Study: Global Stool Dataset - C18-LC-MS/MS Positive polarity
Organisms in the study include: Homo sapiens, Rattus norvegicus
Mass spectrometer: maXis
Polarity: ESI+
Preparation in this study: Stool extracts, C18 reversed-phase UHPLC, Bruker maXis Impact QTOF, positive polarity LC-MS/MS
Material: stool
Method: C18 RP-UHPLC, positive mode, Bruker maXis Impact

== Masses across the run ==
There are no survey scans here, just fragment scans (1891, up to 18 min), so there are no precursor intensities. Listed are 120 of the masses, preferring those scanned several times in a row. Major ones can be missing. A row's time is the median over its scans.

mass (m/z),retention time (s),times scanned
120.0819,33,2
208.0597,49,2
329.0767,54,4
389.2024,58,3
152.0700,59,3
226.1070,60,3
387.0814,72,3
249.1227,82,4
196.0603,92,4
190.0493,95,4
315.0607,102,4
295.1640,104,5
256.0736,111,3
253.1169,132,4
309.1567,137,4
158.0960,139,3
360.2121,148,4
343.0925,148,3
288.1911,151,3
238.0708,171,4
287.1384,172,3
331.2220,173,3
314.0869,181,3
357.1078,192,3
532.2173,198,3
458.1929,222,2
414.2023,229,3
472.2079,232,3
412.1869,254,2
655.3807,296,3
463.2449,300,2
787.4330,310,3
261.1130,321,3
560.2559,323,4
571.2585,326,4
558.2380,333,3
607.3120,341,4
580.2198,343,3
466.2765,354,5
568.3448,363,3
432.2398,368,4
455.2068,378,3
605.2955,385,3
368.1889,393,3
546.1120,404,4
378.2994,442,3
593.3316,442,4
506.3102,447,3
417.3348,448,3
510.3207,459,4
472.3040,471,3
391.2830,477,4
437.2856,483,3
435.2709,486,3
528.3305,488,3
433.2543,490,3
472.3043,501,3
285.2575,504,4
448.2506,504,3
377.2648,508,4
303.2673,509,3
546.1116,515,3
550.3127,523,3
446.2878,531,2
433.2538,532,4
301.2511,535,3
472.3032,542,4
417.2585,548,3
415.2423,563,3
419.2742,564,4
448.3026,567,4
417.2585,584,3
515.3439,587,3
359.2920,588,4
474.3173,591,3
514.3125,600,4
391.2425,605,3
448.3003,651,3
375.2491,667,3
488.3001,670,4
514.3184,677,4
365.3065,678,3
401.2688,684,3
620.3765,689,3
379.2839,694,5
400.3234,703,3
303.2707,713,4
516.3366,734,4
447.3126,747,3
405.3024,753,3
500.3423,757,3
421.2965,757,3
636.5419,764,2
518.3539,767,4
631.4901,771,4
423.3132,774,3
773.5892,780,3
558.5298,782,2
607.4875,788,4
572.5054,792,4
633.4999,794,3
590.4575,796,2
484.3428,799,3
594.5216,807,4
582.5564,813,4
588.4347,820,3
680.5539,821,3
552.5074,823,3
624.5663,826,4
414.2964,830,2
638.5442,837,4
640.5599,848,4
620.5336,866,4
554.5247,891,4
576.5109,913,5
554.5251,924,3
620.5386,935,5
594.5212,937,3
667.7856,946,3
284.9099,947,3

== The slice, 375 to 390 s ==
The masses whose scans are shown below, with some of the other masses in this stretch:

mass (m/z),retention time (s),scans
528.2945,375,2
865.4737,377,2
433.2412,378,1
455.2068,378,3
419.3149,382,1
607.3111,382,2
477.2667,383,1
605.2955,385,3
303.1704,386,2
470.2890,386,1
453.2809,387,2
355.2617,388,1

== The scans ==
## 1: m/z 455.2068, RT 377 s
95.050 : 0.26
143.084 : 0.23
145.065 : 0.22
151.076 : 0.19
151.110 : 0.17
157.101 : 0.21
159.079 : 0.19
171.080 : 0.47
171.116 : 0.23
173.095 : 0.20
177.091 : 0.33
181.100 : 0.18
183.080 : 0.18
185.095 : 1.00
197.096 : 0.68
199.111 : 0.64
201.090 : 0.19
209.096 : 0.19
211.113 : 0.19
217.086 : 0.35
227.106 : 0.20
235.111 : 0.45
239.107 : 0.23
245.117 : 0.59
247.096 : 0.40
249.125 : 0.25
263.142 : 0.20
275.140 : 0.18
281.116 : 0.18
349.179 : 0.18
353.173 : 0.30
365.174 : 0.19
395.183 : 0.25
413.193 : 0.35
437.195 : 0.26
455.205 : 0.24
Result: Ion formula C26H31O7+; adduct and structure open.
Peaks: 455.205 C26H31O7+ precursor; 437.195 C26H29O6+ loss of H2O; 413.193 C24H29O6+ loss of C2H2O; 395.183 C24H27O5+ loss of C2H4O2; 365.174 C23H25O4+ loss of C3H6O3; 353.173 C22H25O4+ loss of C4H6O3; 349.179 C23H25O3+ loss of C3H6O4; 281.116 C18H17O3+ loss of C8H14O4; 275.140 C20H19O+ loss of C6H12O6; 263.142 C19H19O+ loss of C7H12O6; 249.125 C18H17O+; 247.096 C14H15O4+; 245.117 C15H17O3+; 239.107 C16H15O2+; 235.111 C17H15O+; 227.106 C15H15O2+; 217.086 C13H13O3+; 209.096 C15H13O+; 201.090 C13H13O2+; 199.111 C14H15O+; 197.096 C14H13O+; 185.095 C13H13O+; 183.080 C13H11O+; 181.100 C14H13+; 177.091 C11H13O2+; 173.095 C12H13O+; 171.116 C13H15+; 171.080 C12H11O+; 159.079 C11H11O+; 157.101 C12H13+; 151.110 C10H15O+; 151.076 C9H11O2+; 145.065 C10H9O+; 143.084 C11H11+; 95.050 C6H7O+

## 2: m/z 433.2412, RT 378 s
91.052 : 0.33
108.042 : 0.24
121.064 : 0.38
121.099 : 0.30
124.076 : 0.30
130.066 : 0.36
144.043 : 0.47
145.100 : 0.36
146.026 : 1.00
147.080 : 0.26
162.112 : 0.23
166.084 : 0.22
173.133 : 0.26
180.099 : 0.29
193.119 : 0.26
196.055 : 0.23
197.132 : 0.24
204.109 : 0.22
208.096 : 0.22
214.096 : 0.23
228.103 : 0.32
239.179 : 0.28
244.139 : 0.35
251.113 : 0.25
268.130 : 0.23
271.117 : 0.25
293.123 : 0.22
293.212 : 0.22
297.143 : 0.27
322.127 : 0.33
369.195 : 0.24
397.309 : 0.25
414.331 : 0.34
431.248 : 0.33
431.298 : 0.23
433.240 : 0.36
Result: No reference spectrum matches. No formula scored well. Small ions: 173.133 C13H17+, 145.100 C11H13+, 124.076 C7H10NO+.

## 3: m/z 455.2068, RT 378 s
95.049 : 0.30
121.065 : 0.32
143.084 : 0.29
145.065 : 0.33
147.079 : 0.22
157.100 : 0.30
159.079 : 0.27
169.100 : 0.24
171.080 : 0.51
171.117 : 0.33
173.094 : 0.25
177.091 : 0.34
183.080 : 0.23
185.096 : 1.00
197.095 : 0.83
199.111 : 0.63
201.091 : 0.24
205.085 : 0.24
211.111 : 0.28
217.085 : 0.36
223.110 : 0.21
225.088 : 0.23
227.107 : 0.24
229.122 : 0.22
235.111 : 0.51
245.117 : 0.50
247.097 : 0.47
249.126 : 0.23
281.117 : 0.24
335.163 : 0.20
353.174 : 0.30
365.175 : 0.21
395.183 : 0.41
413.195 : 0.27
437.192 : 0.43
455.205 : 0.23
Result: Ion formula C26H31O7+; adduct and structure open.
Peaks: 455.205 C26H31O7+ precursor; 437.192 C26H29O6+ loss of H2O; 413.195 C24H29O6+ loss of C2H2O; 395.183 C24H27O5+ loss of C2H4O2; 365.175 C23H25O4+ loss of C3H6O3; 353.174 C22H25O4+ loss of C4H6O3; 335.163 C22H23O3+ loss of C4H8O4; 281.117 C18H17O3+ loss of C8H14O4; 249.126 C18H17O+; 245.117 C15H17O3+; 235.111 C17H15O+; 229.122 C15H17O2+; 227.107 C15H15O2+; 225.088 C15H13O2+; 223.110 C16H15O+; 217.085 C13H13O3+; 211.111 C15H15O+; 205.085 C12H13O3+; 201.091 C13H13O2+; 199.111 C14H15O+; 197.095 C14H13O+; 185.096 C13H13O+; 183.080 C13H11O+; 177.091 C11H13O2+; 173.094 C12H13O+; 171.117 C13H15+; 171.080 C12H11O+; 169.100 C13H13+; 159.079 C11H11O+; 157.100 C12H13+; 147.079 C10H11O+; 143.084 C11H11+; 121.065 C8H9O+; 95.049 C6H7O+

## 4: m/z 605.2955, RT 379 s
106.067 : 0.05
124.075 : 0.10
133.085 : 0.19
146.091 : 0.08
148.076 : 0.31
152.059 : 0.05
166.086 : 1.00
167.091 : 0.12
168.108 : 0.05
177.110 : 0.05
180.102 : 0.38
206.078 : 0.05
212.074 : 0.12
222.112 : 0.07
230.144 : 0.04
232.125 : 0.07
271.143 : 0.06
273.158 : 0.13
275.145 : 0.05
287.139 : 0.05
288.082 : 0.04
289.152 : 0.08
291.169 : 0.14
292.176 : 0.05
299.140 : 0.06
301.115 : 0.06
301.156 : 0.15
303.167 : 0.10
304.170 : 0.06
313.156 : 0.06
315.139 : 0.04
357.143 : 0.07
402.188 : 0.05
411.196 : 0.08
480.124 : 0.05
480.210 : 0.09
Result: C33H41N4O7+; most likely C33H40N4O7 as [M+H]+. No structure assigned. Class: Tetrapyrroles and derivatives.
Peaks: 480.210 C26H30N3O6+ loss of C7H11NO; 411.196 C28H27O3+ loss of C5H14N4O4; 402.188 C22H28NO6+; 357.143 C19H21N2O5+; 304.170 C21H22NO+; 301.115 C16H17N2O4+; 291.169 C16H23N2O3+; 289.152 C16H21N2O3+; 288.082 C10H14N3O7+; 287.139 C16H19N2O3+; 273.158 C16H21N2O2+; 271.143 C16H19N2O2+; 222.112 C12H16NO3+; 166.086 C9H12NO2+; 148.076 C9H10NO+; 146.091 C5H12N3O2+; 124.075 C7H10NO+

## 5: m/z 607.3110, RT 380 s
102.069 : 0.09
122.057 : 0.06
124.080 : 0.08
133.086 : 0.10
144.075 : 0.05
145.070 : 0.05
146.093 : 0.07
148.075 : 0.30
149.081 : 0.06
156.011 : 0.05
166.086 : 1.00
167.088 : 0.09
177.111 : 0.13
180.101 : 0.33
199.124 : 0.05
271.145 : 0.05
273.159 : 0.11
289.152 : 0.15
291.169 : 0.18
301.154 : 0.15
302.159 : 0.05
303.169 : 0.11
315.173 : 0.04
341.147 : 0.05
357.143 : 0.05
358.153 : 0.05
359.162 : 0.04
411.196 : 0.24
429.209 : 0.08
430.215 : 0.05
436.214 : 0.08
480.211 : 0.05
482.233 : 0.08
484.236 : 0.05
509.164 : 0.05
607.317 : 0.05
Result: Best ion formula, uncertain: C33H43N4O7+. Class: Tetrapyrroles and derivatives. This scan alone may not settle the call.
Peaks: 607.317 C33H43N4O7+ precursor; 482.233 C31H32NO4+; 480.211 C26H30N3O6+ loss of C7H13NO; 430.215 C31H28NO+; 429.209 C22H29N4O5+ loss of C11H14O2; 359.162 C24H23O3+; 358.153 C22H20N3O2+; 357.143 C19H21N2O5+; 341.147 C19H21N2O4+; 315.173 C23H23O+; 303.169 C17H23N2O3+; 301.154 C17H21N2O3+; 291.169 C16H23N2O3+; 289.152 C16H21N2O3+; 273.159 C16H21N2O2+; 180.101 C10H14NO2+; 166.086 C9H12NO2+; 148.075 C9H10NO+; 146.093 C5H12N3O2+

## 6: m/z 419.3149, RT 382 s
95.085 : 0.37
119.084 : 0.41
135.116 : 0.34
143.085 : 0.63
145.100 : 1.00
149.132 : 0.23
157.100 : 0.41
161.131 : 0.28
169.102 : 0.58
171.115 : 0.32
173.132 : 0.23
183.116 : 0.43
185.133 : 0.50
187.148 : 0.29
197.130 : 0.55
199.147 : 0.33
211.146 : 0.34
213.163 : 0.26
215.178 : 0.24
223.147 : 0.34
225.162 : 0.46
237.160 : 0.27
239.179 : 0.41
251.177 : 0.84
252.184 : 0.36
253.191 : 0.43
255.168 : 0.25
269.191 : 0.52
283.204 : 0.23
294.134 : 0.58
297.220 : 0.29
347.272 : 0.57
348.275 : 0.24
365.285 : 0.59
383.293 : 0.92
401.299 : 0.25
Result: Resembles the [M+H-H2O]+ spectrum of a known compound (CC(CCC(O)CCO)C1CCC2C3C(O)CC4CC(O)CCC4(C)C3CC(O)C12C, m/z 421.3312); the precursor differs by -H2. Ion formula C26H43O4+. The link is tentative.
Peaks: 383.293 C26H39O2+ loss of 2 H2O; 347.272 C26H35+; 225.162 C17H21+; 223.147 C17H19+; 215.178 C16H23+; 213.163 C16H21+; 211.146 C16H19+; 199.147 C15H19+; 197.130 C15H17+; 187.148 C14H19+; 185.133 C14H17+; 183.116 C14H15+; 173.132 C13H17+; 171.115 C13H15+; 157.100 C12H13+; 149.132 C11H17+; 145.100 C11H13+; 143.085 C11H11+; 135.116 C10H15+; 119.084 C9H11+; 95.085 C7H11+

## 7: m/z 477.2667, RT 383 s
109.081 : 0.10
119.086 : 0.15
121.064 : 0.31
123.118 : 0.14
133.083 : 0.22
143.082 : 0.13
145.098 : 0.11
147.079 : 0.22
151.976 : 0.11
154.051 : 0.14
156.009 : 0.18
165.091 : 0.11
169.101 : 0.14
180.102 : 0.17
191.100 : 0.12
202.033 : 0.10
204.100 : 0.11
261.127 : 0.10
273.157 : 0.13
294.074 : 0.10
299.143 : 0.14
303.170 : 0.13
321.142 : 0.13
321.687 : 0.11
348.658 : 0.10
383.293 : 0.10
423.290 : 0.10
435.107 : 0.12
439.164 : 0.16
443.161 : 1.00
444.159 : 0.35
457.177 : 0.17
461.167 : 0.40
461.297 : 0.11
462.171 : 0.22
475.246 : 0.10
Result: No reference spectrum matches. No formula scored well. Small ions: 169.101 C13H13+, 165.091 C10H13O2+, 119.086 C9H11+.

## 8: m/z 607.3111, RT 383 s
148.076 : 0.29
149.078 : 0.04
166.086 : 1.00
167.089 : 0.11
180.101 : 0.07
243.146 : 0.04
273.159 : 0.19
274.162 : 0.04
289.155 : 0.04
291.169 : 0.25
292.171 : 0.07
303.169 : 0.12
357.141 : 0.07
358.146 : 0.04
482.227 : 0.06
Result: C33H43N4O7+; most likely C33H42N4O7 as [M+H]+. No structure assigned. Class: Tetrapyrroles and derivatives.
Peaks: 357.141 C19H21N2O5+; 303.169 C17H23N2O3+; 291.169 C16H23N2O3+; 289.155 C16H21N2O3+; 273.159 C16H21N2O2+; 243.146 C15H19N2O+; 180.101 C10H14NO2+; 166.086 C9H12NO2+; 148.076 C9H10NO+

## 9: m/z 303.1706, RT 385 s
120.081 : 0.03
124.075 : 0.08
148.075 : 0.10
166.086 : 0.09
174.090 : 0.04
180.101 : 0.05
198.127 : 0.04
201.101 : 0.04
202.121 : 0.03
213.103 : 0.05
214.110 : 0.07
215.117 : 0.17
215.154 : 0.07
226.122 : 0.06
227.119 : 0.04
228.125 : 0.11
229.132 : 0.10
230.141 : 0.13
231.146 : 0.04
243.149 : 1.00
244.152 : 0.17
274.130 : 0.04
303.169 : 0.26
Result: [M+H]+ of C17H22N2O3; a weak lead is CCC1=C(C)C(=O)NC1=Cc1[nH]c(C)c(CCC(=O)O)c1C or something close to it. Class: Tetrapyrroles and derivatives.
Ranked candidates for C17H22N2O3 [M+H]+: CCC1=C(C)C(=O)NC1=Cc1[nH]c(C)c(CCC(=O)O)c1C: 10%; CCC1=C(CC)C(=Cc2[nH]cc(CCC(=O)O)c2C)NC1=O: 4%; CCC1=C(C)C(=O)NC1=Cc1cc(C)c(CCCC(=O)O)[nH]1: 3%; other: 83%
Peaks: 303.169 C17H23N2O3+ precursor; 243.149 C15H19N2O+ loss of C2H4O2; 230.141 C14H18N2O+•; 229.132 C14H17N2O+ loss of C3H6O2; 228.125 C14H16N2O+•; 226.122 C15H16NO+ loss of C2H7NO2; 215.154 C14H19N2+ loss of C3H4O3; 215.117 C13H15N2O+ loss of C4H8O2; 180.101 C10H14NO2+ loss of C7H9NO; 166.086 C9H12NO2+ loss of C8H11NO; 148.075 C9H10NO+ loss of C8H13NO2; 124.075 C7H10NO+ loss of C10H13NO2

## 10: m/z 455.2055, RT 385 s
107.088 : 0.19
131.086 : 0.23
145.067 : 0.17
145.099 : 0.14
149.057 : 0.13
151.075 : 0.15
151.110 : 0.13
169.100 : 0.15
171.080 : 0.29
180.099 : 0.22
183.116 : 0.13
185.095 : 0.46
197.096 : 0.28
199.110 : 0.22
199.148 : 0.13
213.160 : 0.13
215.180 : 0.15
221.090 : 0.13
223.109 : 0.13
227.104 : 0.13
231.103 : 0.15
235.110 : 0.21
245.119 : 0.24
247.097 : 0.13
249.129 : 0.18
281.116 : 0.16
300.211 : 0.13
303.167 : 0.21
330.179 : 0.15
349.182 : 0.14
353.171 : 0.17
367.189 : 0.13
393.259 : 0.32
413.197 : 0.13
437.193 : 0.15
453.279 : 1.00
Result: Best ion formula, uncertain: C26H31O7+.

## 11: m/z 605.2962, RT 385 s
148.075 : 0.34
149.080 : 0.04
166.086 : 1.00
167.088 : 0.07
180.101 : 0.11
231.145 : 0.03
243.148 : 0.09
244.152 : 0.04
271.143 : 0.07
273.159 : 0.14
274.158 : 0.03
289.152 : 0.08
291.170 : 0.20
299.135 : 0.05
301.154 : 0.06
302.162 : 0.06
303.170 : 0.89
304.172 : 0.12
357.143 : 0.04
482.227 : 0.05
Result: C33H41N4O7+; most likely C33H40N4O7 as [M+H]+. No structure assigned.
Peaks: 303.170 C17H23N2O3+; 301.154 C17H21N2O3+; 291.170 C16H23N2O3+; 289.152 C16H21N2O3+; 273.159 C16H21N2O2+; 271.143 C16H19N2O2+; 243.148 C15H19N2O+; 180.101 C10H14NO2+; 166.086 C9H12NO2+; 148.075 C9H10NO+

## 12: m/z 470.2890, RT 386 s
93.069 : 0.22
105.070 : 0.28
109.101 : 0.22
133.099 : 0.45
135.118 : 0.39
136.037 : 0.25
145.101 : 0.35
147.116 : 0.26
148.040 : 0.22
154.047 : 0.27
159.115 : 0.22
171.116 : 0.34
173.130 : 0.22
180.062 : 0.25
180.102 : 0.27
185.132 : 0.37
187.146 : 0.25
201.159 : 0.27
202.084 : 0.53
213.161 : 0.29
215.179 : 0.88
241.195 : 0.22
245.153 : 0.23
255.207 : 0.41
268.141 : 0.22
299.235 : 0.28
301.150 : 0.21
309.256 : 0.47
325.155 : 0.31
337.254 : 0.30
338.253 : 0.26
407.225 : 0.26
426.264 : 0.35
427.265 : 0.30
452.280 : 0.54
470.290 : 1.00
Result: Best ion formula, uncertain: C28H40NO5+.
Peaks: 470.290 C28H40NO5+ precursor; 452.280 C28H38NO4+ loss of H2O; 426.264 C26H36NO4+ loss of C2H4O; 309.256 C23H33+ loss of C5H7NO5; 299.235 C21H31O+ loss of C7H9NO4; 245.153 C16H21O2+; 241.195 C18H25+; 215.179 C16H23+; 202.084 C12H12NO2+; 187.146 C14H19+; 185.132 C14H17+; 180.102 C10H14NO2+; 171.116 C13H15+; 159.115 C12H15+; 148.040 C8H6NO2+; 147.116 C11H15+; 145.101 C11H13+; 109.101 C8H13+; 105.070 C8H9+; 93.069 C7H9+

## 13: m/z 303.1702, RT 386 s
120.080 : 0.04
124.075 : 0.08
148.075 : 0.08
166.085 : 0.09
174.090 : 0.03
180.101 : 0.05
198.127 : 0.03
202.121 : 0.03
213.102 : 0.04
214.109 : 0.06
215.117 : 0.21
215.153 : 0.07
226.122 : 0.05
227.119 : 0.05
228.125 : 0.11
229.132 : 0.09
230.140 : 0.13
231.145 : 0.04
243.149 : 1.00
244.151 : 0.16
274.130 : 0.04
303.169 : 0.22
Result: [M+H]+ of C17H22N2O3; a weak lead is CCC1=C(C)C(=O)NC1=Cc1[nH]c(C)c(CCC(=O)O)c1C or something close to it.
Ranked candidates for C17H22N2O3 [M+H]+: CCC1=C(C)C(=O)NC1=Cc1[nH]c(C)c(CCC(=O)O)c1C: 10%; CCC1=C(CC)C(=Cc2[nH]cc(CCC(=O)O)c2C)NC1=O: 4%; CCC1=C(C)C(=O)NC1=Cc1cc(C)c(CCCC(=O)O)[nH]1: 3%; other: 83%
Peaks: 303.169 C17H23N2O3+ precursor; 243.149 C15H19N2O+ loss of C2H4O2; 230.140 C14H18N2O+•; 229.132 C14H17N2O+ loss of C3H6O2; 228.125 C14H16N2O+•; 226.122 C15H16NO+ loss of C2H7NO2; 215.153 C14H19N2+ loss of C3H4O3; 215.117 C13H15N2O+ loss of C4H8O2; 213.102 C13H13N2O+ loss of C4H10O2; 180.101 C10H14NO2+ loss of C7H9NO; 166.085 C9H12NO2+ loss of C8H11NO; 148.075 C9H10NO+ loss of C8H13NO2; 124.075 C7H10NO+ loss of C10H13NO2

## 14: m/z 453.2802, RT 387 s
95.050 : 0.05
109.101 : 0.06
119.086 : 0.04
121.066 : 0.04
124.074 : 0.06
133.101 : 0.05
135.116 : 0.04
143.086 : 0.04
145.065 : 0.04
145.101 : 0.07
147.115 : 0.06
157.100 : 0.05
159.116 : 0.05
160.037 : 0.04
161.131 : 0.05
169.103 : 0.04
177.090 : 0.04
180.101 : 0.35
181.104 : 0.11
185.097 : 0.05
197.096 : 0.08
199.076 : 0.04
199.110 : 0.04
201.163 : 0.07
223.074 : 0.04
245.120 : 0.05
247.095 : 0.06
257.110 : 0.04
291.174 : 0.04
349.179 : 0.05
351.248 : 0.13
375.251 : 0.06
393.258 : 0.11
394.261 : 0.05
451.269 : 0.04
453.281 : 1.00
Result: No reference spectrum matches. No formula scored well. Mass differences fit C2H4O2 to 393.258. Small ions: 161.131 C12H17+, 159.116 C12H15+, 157.100 C12H13+, 145.101 C11H13+, 143.086 C11H11+, 135.116 C10H15+, 133.101 C10H13+, 109.101 C8H13+.

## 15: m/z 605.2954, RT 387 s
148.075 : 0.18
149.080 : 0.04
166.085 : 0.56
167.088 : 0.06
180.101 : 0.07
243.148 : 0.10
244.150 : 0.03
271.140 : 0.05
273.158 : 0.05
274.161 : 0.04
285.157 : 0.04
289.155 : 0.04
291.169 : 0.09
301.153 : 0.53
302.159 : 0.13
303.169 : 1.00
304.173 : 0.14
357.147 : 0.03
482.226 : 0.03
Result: C33H41N4O7+; most likely C33H40N4O7 as [M+H]+. No structure assigned. Class: Tetrapyrroles and derivatives. This scan alone may not settle the call.
Peaks: 303.169 C17H23N2O3+; 302.159 C14H24NO6+; 301.153 C17H21N2O3+; 291.169 C16H23N2O3+; 289.155 C16H21N2O3+; 273.158 C16H21N2O2+; 271.140 C11H19N4O4+; 243.148 C15H19N2O+; 180.101 C10H14NO2+; 166.085 C9H12NO2+; 148.075 C9H10NO+

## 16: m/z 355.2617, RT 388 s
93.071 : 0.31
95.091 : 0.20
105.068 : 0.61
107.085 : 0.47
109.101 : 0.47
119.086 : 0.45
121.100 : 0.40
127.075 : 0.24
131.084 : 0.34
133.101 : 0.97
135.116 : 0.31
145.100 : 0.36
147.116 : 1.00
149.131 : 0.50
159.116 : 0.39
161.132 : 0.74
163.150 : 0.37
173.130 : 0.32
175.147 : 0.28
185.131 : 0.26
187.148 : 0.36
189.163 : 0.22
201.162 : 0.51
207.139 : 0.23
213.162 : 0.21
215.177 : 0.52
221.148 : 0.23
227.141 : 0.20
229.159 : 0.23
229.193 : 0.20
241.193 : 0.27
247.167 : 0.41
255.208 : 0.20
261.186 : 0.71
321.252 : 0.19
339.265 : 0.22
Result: C24H35O2+; most likely C24H38O4 as [M+H-2H2O]+. No structure assigned. Class: Steroids and steroid derivatives.
Ranked candidates for C24H38O4 [M+H-2H2O]+: 3alpha,12beta-Dihydroxy-5beta-chol-9(11)-en-24-oic Acid, CC(CCC(=O)O)C1CCC2C3CCC4CC(O)CCC4(C)C3=CC(O)C12C: 7%; CC(CCC(=O)O)C1CCC2C3C(O)CC4CCC=CC4(C)C3CC(O)C12C: 3%; other: 90%
Peaks: 255.208 C19H27+ loss of C5H8O2; 247.167 C16H23O2+ loss of C8H12; 241.193 C18H25+ loss of C6H10O2; 229.193 C17H25+ loss of C7H10O2; 229.159 C16H21O+ loss of C8H14O; 227.141 C16H19O+ loss of C8H16O; 215.177 C16H23+ loss of C8H12O2; 213.162 C16H21+ loss of C8H14O2; 201.162 C15H21+ loss of C9H14O2; 189.163 C14H21+ loss of C10H14O2; 187.148 C14H19+ loss of C10H16O2; 185.131 C14H17+ loss of C10H18O2; 175.147 C13H19+ loss of C11H16O2; 161.132 C12H17+ loss of C12H18O2; 159.116 C12H15+ loss of C12H20O2; 149.131 C11H17+; 147.116 C11H15+; 145.100 C11H13+; 135.116 C10H15+; 133.101 C10H13+; 131.084 C10H11+; 127.075 C7H11O2+; 121.100 C9H13+; 119.086 C9H11+; 109.101 C8H13+; 107.085 C8H11+; 105.068 C8H9+

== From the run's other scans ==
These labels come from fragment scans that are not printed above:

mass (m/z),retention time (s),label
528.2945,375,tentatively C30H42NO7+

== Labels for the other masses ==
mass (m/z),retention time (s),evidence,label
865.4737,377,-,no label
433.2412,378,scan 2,no label
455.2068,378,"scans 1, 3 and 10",C26H31O7+
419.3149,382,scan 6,C26H43O4+
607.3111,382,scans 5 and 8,probably C33H42N4O7 [M+H]+
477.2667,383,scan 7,no label
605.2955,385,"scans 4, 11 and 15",probably C33H40N4O7 [M+H]+
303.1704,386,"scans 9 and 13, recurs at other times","tentatively CCC1=C(C)C(=O)NC1=Cc1[nH]c(C)c(CCC(=O)O)c1C or an isomer, C17H22N2O3 [M+H]+ (perhaps background, or a peak's tail)"
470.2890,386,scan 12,tentatively C28H40NO5+
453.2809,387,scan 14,no label
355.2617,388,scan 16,probably C24H38O4 [M+H-2H2O]+